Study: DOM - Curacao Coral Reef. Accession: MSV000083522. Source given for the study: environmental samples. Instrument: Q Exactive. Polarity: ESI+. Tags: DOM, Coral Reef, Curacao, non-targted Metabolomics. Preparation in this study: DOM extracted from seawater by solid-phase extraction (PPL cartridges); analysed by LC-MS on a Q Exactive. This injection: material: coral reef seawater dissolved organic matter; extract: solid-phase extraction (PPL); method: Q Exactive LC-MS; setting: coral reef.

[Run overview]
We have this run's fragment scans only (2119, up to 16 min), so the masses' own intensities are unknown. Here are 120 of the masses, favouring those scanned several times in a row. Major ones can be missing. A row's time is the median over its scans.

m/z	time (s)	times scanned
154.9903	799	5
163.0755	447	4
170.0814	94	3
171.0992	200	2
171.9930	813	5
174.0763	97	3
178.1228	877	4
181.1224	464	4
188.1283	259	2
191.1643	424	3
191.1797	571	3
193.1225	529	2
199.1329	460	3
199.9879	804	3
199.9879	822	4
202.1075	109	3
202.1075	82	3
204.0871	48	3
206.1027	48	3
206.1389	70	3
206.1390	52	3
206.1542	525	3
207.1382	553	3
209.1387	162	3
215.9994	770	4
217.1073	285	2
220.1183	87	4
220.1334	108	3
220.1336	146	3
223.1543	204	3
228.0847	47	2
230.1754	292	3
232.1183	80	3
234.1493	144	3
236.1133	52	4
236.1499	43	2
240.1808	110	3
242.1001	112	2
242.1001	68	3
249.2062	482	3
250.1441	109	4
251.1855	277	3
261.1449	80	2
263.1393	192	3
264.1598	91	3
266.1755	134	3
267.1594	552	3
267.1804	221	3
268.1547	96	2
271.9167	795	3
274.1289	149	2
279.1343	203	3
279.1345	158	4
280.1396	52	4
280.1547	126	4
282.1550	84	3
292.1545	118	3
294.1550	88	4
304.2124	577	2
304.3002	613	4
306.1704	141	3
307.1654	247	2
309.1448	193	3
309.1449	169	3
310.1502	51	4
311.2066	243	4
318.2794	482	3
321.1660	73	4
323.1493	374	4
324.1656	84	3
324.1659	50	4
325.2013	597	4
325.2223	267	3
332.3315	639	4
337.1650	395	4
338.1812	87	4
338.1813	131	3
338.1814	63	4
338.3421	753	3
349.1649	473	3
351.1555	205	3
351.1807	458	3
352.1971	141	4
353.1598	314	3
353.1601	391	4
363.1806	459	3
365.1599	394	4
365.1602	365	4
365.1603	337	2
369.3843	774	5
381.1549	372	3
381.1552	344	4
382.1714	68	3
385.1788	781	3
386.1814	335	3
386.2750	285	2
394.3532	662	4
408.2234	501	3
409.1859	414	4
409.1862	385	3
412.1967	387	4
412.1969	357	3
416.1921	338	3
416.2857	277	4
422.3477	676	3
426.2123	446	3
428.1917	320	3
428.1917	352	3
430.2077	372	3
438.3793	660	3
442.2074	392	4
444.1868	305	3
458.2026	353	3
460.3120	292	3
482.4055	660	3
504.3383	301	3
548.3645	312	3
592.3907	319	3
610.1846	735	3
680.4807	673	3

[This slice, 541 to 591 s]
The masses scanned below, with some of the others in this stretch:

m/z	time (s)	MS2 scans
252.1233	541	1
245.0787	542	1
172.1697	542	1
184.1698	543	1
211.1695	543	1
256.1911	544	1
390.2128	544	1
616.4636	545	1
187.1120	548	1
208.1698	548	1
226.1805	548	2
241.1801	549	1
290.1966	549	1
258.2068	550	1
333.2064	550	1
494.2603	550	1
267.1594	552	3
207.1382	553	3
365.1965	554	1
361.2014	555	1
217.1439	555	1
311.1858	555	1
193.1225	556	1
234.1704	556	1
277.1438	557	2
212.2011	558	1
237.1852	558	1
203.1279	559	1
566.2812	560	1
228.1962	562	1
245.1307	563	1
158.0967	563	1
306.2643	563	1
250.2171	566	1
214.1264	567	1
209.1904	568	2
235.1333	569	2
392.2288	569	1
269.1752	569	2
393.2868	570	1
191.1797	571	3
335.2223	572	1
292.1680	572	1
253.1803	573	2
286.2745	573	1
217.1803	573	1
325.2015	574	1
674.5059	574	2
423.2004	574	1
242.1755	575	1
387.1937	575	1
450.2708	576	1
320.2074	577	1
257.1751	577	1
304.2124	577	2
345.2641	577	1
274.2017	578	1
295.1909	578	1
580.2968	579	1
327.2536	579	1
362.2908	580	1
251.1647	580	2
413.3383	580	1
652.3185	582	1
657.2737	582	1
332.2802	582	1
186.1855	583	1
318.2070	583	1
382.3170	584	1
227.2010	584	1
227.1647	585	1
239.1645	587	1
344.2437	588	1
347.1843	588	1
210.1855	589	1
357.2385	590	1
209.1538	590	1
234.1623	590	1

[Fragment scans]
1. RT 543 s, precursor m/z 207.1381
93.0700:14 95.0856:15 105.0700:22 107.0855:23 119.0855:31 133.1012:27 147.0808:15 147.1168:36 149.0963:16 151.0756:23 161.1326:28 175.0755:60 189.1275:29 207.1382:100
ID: Ion formula C13H19O2+; adduct and structure open. Confidence 1.00.
Peaks:
207.1382: C13H19O2+ (precursor)
189.1275: C13H17O+ loss of H2O
161.1326: C12H17+ loss of CH2O2
151.0756: C9H11O2+ loss of C4H8
149.0963: C10H13O+ loss of C3H6O
147.1168: C11H15+ loss of C2H4O2
147.0808: C10H11O+ loss of C3H8O
133.1012: C10H13+ loss of C3H6O2
119.0855: C9H11+ loss of C4H8O2
107.0855: C8H11+
105.0700: C8H9+
95.0856: C7H11+
93.0700: C7H9+

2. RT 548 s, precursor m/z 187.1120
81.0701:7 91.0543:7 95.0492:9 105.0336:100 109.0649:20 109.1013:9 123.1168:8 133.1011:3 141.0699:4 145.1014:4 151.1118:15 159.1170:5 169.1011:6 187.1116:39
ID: Ion formula C13H15O+; adduct and structure open. Confidence 1.00.
Peaks:
187.1116: C13H15O+ (precursor)
169.1011: C13H13+ loss of H2O
159.1170: C12H15+ loss of CO
141.0699: C11H9+ loss of C2H6O
109.0649: C7H9O+ loss of C6H6
105.0336: C7H5O+ loss of C6H10
95.0492: C6H7O+ loss of C7H8
91.0543: C7H7+ loss of C6H8O
81.0701: C6H9+

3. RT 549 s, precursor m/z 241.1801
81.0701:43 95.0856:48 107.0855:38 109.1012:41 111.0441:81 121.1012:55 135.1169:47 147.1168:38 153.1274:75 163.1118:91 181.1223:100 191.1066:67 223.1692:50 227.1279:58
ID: Ion formula C14H25O3+; adduct and structure open. Confidence 0.99.
Peaks:
223.1692: C14H23O2+ loss of H2O
181.1223: C11H17O2+ loss of C3H8O
163.1118: C11H15O+
153.1274: C10H17O+ loss of C4H8O2
147.1168: C11H15+
135.1169: C10H15+
121.1012: C9H13+
111.0441: C6H7O2+
109.1012: C8H13+
107.0855: C8H11+
95.0856: C7H11+
81.0701: C6H9+

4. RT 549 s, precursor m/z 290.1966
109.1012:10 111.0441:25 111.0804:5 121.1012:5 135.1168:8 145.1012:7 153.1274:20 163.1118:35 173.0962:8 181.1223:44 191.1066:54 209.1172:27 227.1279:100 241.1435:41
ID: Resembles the [M+NH4]+ spectrum of 4-Oxododecanedioic acid (O=C(O)CCCCCCCC(=O)CCC(=O)O, m/z 262.1649); the precursor differs by +C2H4. Likely C14H24O5, observed as [M+NH4]+. The link is tentative.
Peaks:
227.1279: C12H19O4+
209.1172: C12H17O3+
191.1066: C12H15O2+
181.1223: C11H17O2+
173.0962: C12H13O+
163.1118: C11H15O+
153.1274: C10H17O+
145.1012: C11H13+
135.1168: C10H15+
121.1012: C9H13+
111.0804: C7H11O+
111.0441: C6H7O2+
109.1012: C8H13+

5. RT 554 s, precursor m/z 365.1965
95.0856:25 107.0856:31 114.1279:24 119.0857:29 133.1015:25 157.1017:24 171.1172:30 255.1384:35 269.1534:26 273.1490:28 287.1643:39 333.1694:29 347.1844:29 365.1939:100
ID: C20H29O6+; most likely C20H28O6 as [M+H]+. No structure assigned. Confidence 0.82.
Peaks:
365.1939: C20H29O6+ (precursor)
347.1844: C20H27O5+ loss of H2O
333.1694: C19H25O5+ loss of CH4O
287.1643: C18H23O3+ loss of C2H6O3
273.1490: C17H21O3+ loss of C3H8O3
269.1534: C18H21O2+
255.1384: C17H19O2+
171.1172: C13H15+
157.1017: C12H13+
133.1015: C10H13+
119.0857: C9H11+
107.0856: C8H11+
95.0856: C7H11+

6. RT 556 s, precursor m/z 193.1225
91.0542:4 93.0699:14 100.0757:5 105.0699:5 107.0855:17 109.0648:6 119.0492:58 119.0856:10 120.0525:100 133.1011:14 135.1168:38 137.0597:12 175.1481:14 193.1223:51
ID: Ion formula C12H17O2+; adduct and structure open. Confidence 1.00.
Peaks:
193.1223: C12H17O2+ (precursor)
137.0597: C8H9O2+ loss of C4H8
135.1168: C10H15+ loss of C2H2O2
133.1011: C10H13+ loss of C2H4O2
119.0856: C9H11+ loss of C3H6O2
119.0492: C8H7O+ loss of C4H10O
109.0648: C7H9O+ loss of C5H8O
107.0855: C8H11+ loss of C4H6O2
105.0699: C8H9+ loss of C4H8O2
93.0699: C7H9+
91.0542: C7H7+

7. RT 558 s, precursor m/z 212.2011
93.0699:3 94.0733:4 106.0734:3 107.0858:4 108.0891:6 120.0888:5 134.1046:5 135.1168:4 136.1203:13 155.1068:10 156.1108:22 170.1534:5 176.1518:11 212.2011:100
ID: Tentative composition C13H26NO+. This spectrum alone may not be enough to confirm it.

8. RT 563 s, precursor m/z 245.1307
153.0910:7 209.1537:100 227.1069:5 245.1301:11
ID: Neutral losses: HCl to 209.1537. Formula candidates: C13H22ClO2+, score 0.11.

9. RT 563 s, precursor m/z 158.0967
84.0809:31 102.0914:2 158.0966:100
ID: Ion formula C11H12N+; adduct and structure open.

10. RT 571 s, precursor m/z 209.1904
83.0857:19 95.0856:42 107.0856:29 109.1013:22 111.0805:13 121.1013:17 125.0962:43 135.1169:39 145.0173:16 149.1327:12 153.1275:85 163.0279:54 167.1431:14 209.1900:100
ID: Ion formula C14H25O+; adduct and structure open. Confidence 1.00.
Peaks:
209.1900: C14H25O+ (precursor)
167.1431: C11H19O+ loss of C3H6
153.1275: C10H17O+ loss of C4H8
149.1327: C11H17+ loss of C3H8O
135.1169: C10H15+ loss of C4H10O
125.0962: C8H13O+ loss of C6H12
121.1013: C9H13+ loss of C5H12O
111.0805: C7H11O+ loss of C7H14
109.1013: C8H13+
107.0856: C8H11+
95.0856: C7H11+
83.0857: C6H11+

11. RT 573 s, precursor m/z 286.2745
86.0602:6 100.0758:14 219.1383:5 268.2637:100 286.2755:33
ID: C17H36NO2+; most likely C17H35NO2 as [M+H]+. No structure assigned. Confidence 0.87.
Peaks:
286.2755: C17H36NO2+ (precursor)
268.2637: C17H34NO+ loss of H2O
100.0758: C5H10NO+
86.0602: C4H8NO+

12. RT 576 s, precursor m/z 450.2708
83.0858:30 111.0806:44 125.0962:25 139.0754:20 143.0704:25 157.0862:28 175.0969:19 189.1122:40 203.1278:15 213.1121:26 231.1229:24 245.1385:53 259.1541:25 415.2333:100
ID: C21H40NO9+; most likely C21H36O9 as [M+NH4]+. No structure assigned. Confidence 1.00.
Peaks:
415.2333: C21H35O8+ loss of H2O + NH3
259.1541: C13H23O5+
245.1385: C12H21O5+
231.1229: C11H19O5+
213.1121: C11H17O4+
203.1278: C10H19O4+
189.1122: C9H17O4+
175.0969: C8H15O4+
157.0862: C8H13O3+
143.0704: C7H11O3+
139.0754: C8H11O2+
125.0962: C8H13O+
111.0806: C7H11O+
83.0858: C6H11+

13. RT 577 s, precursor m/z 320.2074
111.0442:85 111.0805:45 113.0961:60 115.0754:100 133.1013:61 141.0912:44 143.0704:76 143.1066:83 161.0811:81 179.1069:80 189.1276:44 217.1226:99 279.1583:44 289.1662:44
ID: C15H30NO6+; most likely C15H26O6 as [M+NH4]+. No structure assigned. Confidence 0.91.
Peaks:
217.1226: C14H17O2+
189.1276: C13H17O+
161.0811: C7H13O4+
143.1066: C8H15O2+
143.0704: C7H11O3+
141.0912: C8H13O2+
133.1013: C10H13+
115.0754: C6H11O2+
113.0961: C7H13O+
111.0805: C7H11O+
111.0442: C6H7O2+

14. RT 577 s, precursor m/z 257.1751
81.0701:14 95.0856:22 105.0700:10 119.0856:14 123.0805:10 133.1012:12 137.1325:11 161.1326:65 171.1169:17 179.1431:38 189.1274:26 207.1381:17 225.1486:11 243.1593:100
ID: A weak lead: FA 13:2;O2 methyl ester, C14H24O4, [M+H]+. Confidence 0.56.
Peaks:
243.1593: C13H23O4+ loss of CH2
225.1486: C13H21O3+ loss of CH4O
207.1381: C13H19O2+
189.1274: C13H17O+
179.1431: C12H19O+ loss of C2H6O3
171.1169: C13H15+
161.1326: C12H17+
137.1325: C10H17+
133.1012: C10H13+
123.0805: C8H11O+
119.0856: C9H11+
105.0700: C8H9+
95.0856: C7H11+
81.0701: C6H9+

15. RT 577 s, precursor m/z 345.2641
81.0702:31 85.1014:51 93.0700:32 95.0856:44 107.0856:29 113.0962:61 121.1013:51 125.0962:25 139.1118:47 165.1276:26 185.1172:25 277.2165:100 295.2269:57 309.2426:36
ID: A weak lead: FA 18:1;O3 methyl ester, C19H36O5, [M+H]+. Confidence 0.54.
Peaks:
309.2426: C19H33O3+ loss of 2 H2O
295.2269: C18H31O3+
277.2165: C18H29O2+
185.1172: C10H17O3+
165.1276: C11H17O+
139.1118: C9H15O+
125.0962: C8H13O+
121.1013: C9H13+
113.0962: C7H13O+
107.0856: C8H11+
95.0856: C7H11+
93.0700: C7H9+
85.1014: C6H13+
81.0702: C6H9+

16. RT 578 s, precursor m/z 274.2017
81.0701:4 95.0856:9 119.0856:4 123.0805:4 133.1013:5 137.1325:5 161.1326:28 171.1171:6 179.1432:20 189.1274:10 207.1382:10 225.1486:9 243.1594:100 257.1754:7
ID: Appears at about the same time as scan 14, and the two masses fit one molecule, C14H24O4, as [M+H]+ there and [M+NH4]+ here. That would make the ion C14H28NO4+.
Peaks:
257.1754: C14H25O4+ loss of NH3
243.1594: C13H23O4+ loss of CH5N
225.1486: C13H21O3+
207.1382: C13H19O2+
189.1274: C13H17O+
179.1432: C12H19O+
171.1171: C13H15+
161.1326: C12H17+
137.1325: C10H17+
133.1013: C10H13+
119.0856: C9H11+
95.0856: C7H11+

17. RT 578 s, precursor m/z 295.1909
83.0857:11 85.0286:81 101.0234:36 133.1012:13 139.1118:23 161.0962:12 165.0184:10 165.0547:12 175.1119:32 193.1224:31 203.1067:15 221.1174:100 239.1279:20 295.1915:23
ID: C17H27O4+; most likely C17H26O4 as [M+H]+. No structure assigned. Confidence 0.86.
Peaks:
295.1915: C17H27O4+ (precursor)
239.1279: C13H19O4+ loss of C4H8
221.1174: C13H17O3+ loss of C4H10O
193.1224: C12H17O2+
175.1119: C12H15O+
165.0547: C9H9O3+
161.0962: C11H13O+
139.1118: C9H15O+
133.1012: C10H13+
101.0234: C4H5O3+
85.0286: C4H5O2+
83.0857: C6H11+

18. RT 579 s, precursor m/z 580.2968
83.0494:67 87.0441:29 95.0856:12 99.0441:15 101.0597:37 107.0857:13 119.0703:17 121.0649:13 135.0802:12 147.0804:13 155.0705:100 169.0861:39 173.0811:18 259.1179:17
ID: C26H46NO13+; most likely C26H42O13 as [M+NH4]+. No structure assigned. Confidence 0.97.
Peaks:
259.1179: C12H19O6+
173.0811: C8H13O4+
169.0861: C9H13O3+
155.0705: C8H11O3+
147.0804: C10H11O+
135.0802: C9H11O+
121.0649: C8H9O+
119.0703: C5H11O3+
107.0857: C8H11+
101.0597: C5H9O2+
99.0441: C5H7O2+
95.0856: C7H11+
87.0441: C4H7O2+
83.0494: C5H7O+

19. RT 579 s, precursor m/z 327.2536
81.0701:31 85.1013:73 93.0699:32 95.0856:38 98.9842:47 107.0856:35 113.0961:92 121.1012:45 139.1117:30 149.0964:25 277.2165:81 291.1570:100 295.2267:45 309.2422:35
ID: Elutes with scan 15, and together they fit one molecule, C19H36O5, as [M+H]+ there and [M+H-H2O]+ here. The ion is then C19H35O4+.
Peaks:
309.2422: C19H33O3+ loss of H2O
295.2267: C18H31O3+ loss of CH4O
277.2165: C18H29O2+
149.0964: C10H13O+
139.1117: C9H15O+
121.1012: C9H13+
113.0961: C7H13O+
107.0856: C8H11+
95.0856: C7H11+
93.0699: C7H9+
85.1013: C6H13+
81.0701: C6H9+

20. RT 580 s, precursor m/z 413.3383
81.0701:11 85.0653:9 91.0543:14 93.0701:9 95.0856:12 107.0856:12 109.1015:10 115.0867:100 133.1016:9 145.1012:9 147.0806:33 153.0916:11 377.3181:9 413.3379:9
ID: C23H45N2O4+; most likely C23H44N2O4 as [M+H]+. No structure assigned. Confidence 0.81.
Structure candidates for C23H44N2O4 [M+H]+, most likely first:
(3-hydroxyheptadecenoyl)lysine, CCCCCCCCCCCCCCC(=O)CC(=O)NC(CCCCN)C(=O)O 11%
other 89%
Peaks:
413.3379: C23H45N2O4+ (precursor)
153.0916: C9H13O2+
147.0806: C10H11O+
145.1012: C11H13+
133.1016: C10H13+
115.0867: C5H11N2O+
109.1015: C8H13+
107.0856: C8H11+
95.0856: C7H11+
93.0701: C7H9+
91.0543: C7H7+
85.0653: C5H9O+
81.0701: C6H9+

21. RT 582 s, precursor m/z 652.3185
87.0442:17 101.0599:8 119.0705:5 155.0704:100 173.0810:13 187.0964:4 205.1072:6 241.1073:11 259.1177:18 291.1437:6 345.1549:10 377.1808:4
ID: C29H50NO15+; most likely C29H46O15 as [M+NH4]+. No structure assigned. Confidence 0.93.
Structure candidates for C29H46O15 [M+NH4]+, most likely first:
COC(=O)CC(C)OC(=O)CC(C)OC(=O)CC(C)OC(=O)CC(C)OC(=O)CC(C)OC(=O)CC(C)OC(=O)CC(C)O (in silico) 15%
other 85%
Peaks:
377.1808: C17H29O9+
345.1549: C16H25O8+
291.1437: C13H23O7+
259.1177: C12H19O6+
241.1073: C12H17O5+
205.1072: C9H17O5+
173.0810: C8H13O4+
155.0704: C8H11O3+
119.0705: C5H11O3+
101.0599: C5H9O2+
87.0442: C4H7O2+

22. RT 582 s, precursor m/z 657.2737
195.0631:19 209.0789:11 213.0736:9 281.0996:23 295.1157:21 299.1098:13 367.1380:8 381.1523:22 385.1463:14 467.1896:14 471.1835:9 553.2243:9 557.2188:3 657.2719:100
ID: Appears at about the same time as scan 21, and the two masses fit one molecule, C29H46O15, as [M+NH4]+ there and [M+Na]+ here. The ion is then C29H46NaO15+.
Structure candidates for C29H46O15 [M+Na]+, most likely first:
COC(=O)CC(C)OC(=O)CC(C)OC(=O)CC(C)OC(=O)CC(C)OC(=O)CC(C)OC(=O)CC(C)OC(=O)CC(C)O (in silico) 18%
other 82%
Peaks:
657.2719: C29H46NaO15+ (precursor)
557.2188: C24H38NaO13+
553.2243: C25H38NaO12+
471.1835: C20H32NaO11+
385.1463: C16H26NaO9+
381.1523: C17H26NaO8+
367.1380: C18H23O8+
299.1098: C12H20NaO7+
295.1157: C13H20NaO6+
281.0996: C12H18NaO6+
213.0736: C8H14NaO5+
209.0789: C9H14NaO4+
195.0631: C8H12NaO4+

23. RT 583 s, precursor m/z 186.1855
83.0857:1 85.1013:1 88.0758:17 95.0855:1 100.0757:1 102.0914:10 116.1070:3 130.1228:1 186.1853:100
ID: Ion formula C11H24NO+; adduct and structure open. Confidence 1.00.
Peaks:
186.1853: C11H24NO+ (precursor)
130.1228: C7H16NO+ loss of C4H8
116.1070: C6H14NO+ loss of C5H10
102.0914: C5H12NO+ loss of C6H12
100.0757: C5H10NO+ loss of C6H14
88.0758: C4H10NO+ loss of C7H14
85.1013: C6H13+
83.0857: C6H11+

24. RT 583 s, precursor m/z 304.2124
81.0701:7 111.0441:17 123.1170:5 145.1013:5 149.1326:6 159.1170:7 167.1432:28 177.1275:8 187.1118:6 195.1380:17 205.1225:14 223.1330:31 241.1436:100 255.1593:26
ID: C15H30NO5+; most likely C15H26O5 as [M+NH4]+. No structure assigned. Confidence 0.98.
Peaks:
255.1593: C14H23O4+
241.1436: C13H21O4+
223.1330: C13H19O3+
205.1225: C13H17O2+
195.1380: C12H19O2+
187.1118: C13H15O+
177.1275: C12H17O+
167.1432: C11H19O+
159.1170: C12H15+
149.1326: C11H17+
145.1013: C11H13+
123.1170: C9H15+
111.0441: C6H7O2+
81.0701: C6H9+

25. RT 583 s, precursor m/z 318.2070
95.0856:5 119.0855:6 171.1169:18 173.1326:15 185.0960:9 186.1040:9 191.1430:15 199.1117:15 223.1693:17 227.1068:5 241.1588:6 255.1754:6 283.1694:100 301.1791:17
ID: Ion formula C19H28NO3+; adduct and structure open. Confidence 1.00.
Peaks:
301.1791: C19H25O3+ loss of NH3
283.1694: C19H23O2+ loss of H2O + NH3
241.1588: C17H21O+ loss of C2H7NO2
223.1693: C14H23O2+ loss of C5H5NO
199.1117: C14H15O+
191.1430: C13H19O+
185.0960: C13H13O+
173.1326: C13H17+
171.1169: C13H15+
119.0855: C9H11+
95.0856: C7H11+

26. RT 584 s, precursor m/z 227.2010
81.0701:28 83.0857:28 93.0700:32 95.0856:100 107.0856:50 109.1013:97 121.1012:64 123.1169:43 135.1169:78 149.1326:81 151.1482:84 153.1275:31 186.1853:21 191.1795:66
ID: Ion formula C14H27O2+; adduct and structure open. Confidence 1.00.
Peaks:
191.1795: C14H23+ loss of 2 H2O
153.1275: C10H17O+ loss of C4H10O
151.1482: C11H19+ loss of C3H8O2
149.1326: C11H17+
123.1169: C9H15+
121.1012: C9H13+
109.1013: C8H13+
107.0856: C8H11+
95.0856: C7H11+
93.0700: C7H9+
83.0857: C6H11+
81.0701: C6H9+

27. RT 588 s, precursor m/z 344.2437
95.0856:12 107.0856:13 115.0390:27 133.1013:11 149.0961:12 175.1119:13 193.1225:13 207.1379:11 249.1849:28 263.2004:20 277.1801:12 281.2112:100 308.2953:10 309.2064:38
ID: C18H34NO5+; most likely C18H30O5 as [M+NH4]+. No structure assigned. Confidence 0.97.
Peaks:
309.2064: C18H29O4+ loss of H2O + NH3
281.2112: C17H29O3+ loss of CH5NO2
277.1801: C17H25O3+
263.2004: C17H27O2+
249.1849: C16H25O2+
175.1119: C12H15O+
149.0961: C10H13O+
133.1013: C10H13+
115.0390: C5H7O3+
107.0856: C8H11+
95.0856: C7H11+

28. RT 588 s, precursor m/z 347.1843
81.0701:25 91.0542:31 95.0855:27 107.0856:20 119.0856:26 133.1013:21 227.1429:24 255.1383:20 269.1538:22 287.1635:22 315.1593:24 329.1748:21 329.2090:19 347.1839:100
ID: Tentative composition C18H28NaO5+. This ion alone may not settle the call. Confidence 0.80.
Peaks:
347.1839: C18H28NaO5+ (precursor)
287.1635: C18H23O3+
269.1538: C18H21O2+
255.1383: C17H19O2+
227.1429: C16H19O+
133.1013: C10H13+
119.0856: C9H11+
107.0856: C8H11+
95.0855: C7H11+
91.0542: C7H7+
81.0701: C6H9+

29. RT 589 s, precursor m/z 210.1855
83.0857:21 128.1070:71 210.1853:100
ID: C13H24NO+; most likely C13H23NO as [M+H]+. No structure assigned. Confidence 0.85.
Structure candidates for C13H23NO [M+H]+, most likely first:
N,N-dicyclohexylformamide, O=CN(C1CCCCC1)C1CCCCC1 5%
N-cyclohexylcyclohexanecarboxamide, O=C(NC1CCCCC1)C1CCCCC1 5%
other 90%
Peaks:
210.1853: C13H24NO+ (precursor)
128.1070: C7H14NO+ loss of C6H10
83.0857: C6H11+

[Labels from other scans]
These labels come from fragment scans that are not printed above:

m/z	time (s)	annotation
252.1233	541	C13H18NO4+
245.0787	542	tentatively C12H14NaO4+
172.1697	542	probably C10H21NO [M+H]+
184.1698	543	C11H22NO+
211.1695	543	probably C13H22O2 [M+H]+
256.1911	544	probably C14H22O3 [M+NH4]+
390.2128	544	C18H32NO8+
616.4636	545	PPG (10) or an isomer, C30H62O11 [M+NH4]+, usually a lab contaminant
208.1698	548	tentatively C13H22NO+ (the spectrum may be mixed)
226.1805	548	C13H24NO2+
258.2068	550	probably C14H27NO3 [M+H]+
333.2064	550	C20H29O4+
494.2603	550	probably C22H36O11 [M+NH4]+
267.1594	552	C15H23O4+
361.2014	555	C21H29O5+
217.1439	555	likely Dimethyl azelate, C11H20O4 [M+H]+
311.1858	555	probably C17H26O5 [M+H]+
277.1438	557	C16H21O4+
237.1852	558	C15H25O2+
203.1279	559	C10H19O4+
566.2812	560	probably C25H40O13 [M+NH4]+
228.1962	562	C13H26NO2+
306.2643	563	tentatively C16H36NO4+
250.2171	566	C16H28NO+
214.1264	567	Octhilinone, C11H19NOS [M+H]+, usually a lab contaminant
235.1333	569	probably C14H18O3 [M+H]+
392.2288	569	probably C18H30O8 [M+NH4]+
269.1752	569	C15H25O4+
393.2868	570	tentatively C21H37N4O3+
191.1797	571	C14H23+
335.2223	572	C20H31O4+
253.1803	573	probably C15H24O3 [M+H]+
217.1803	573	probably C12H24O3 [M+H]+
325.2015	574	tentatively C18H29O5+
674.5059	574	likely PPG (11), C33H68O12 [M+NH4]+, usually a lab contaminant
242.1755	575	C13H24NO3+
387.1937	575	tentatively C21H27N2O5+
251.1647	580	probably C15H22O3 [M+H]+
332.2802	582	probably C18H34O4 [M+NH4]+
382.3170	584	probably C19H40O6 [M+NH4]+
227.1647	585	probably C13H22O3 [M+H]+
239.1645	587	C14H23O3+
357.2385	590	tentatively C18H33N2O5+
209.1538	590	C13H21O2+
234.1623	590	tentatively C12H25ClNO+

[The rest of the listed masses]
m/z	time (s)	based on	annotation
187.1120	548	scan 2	C13H15O+
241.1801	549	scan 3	C14H25O3+
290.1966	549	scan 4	probably C14H24O5 [M+NH4]+
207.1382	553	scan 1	C13H19O2+
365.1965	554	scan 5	probably C20H28O6 [M+H]+
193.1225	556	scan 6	C12H17O2+
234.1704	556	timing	probably [M+NH4]+ of the molecule that gives 217.1439 (likely Dimethyl azelate)
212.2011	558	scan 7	tentatively C13H26NO+
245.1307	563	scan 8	unknown
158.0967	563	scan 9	probably C11H12N+
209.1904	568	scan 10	C14H25O+
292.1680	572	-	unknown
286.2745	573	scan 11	probably C17H35NO2 [M+H]+
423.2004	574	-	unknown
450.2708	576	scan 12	probably C21H36O9 [M+NH4]+
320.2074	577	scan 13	probably C15H26O6 [M+NH4]+
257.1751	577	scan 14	tentatively FA 13:2;O2 methyl ester, C14H24O4 [M+H]+
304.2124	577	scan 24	probably C15H26O5 [M+NH4]+
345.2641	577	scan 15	tentatively FA 18:1;O3 methyl ester, C19H36O5 [M+H]+
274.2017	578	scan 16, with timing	probably [M+NH4]+ of the molecule that gives 257.1751 (tentatively FA 13:2;O2 methyl ester)
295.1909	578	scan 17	probably C17H26O4 [M+H]+
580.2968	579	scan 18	probably C26H42O13 [M+NH4]+
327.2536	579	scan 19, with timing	probably [M+H-H2O]+ of the molecule that gives 345.2641 (tentatively FA 18:1;O3 methyl ester)
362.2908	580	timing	probably [M+NH4]+ of the molecule that gives 345.2641 (tentatively FA 18:1;O3 methyl ester)
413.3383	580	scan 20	probably C23H44N2O4 [M+H]+
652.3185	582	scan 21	probably C29H46O15 [M+NH4]+
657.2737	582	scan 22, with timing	probably [M+Na]+ of the molecule that gives 652.3185 (C29H46O15)
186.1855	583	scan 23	C11H24NO+
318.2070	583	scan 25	C19H28NO3+
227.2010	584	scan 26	C14H27O2+
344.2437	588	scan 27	probably C18H30O5 [M+NH4]+
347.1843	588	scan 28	tentatively C18H28NaO5+
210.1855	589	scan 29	probably C13H23NO [M+H]+

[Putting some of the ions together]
- At 555 s, 2 masses probably come from one molecule, likely Dimethyl azelate (C11H20O4): 217.1439 [M+H]+ and 234.1704 [M+NH4]+.
- At 577 s, 2 masses probably come from one molecule, tentatively FA 13:2;O2 methyl ester (C14H24O4): 257.1751 [M+H]+ and 274.2017 [M+NH4]+.
- At 577 s, 3 masses probably come from one molecule, tentatively FA 18:1;O3 methyl ester (C19H36O5): 345.2641 [M+H]+, 362.2908 [M+NH4]+ and 327.2536 [M+H-H2O]+.
- At 582 s, 2 masses probably come from one molecule, C29H46O15: 652.3185 [M+NH4]+ and 657.2737 [M+Na]+.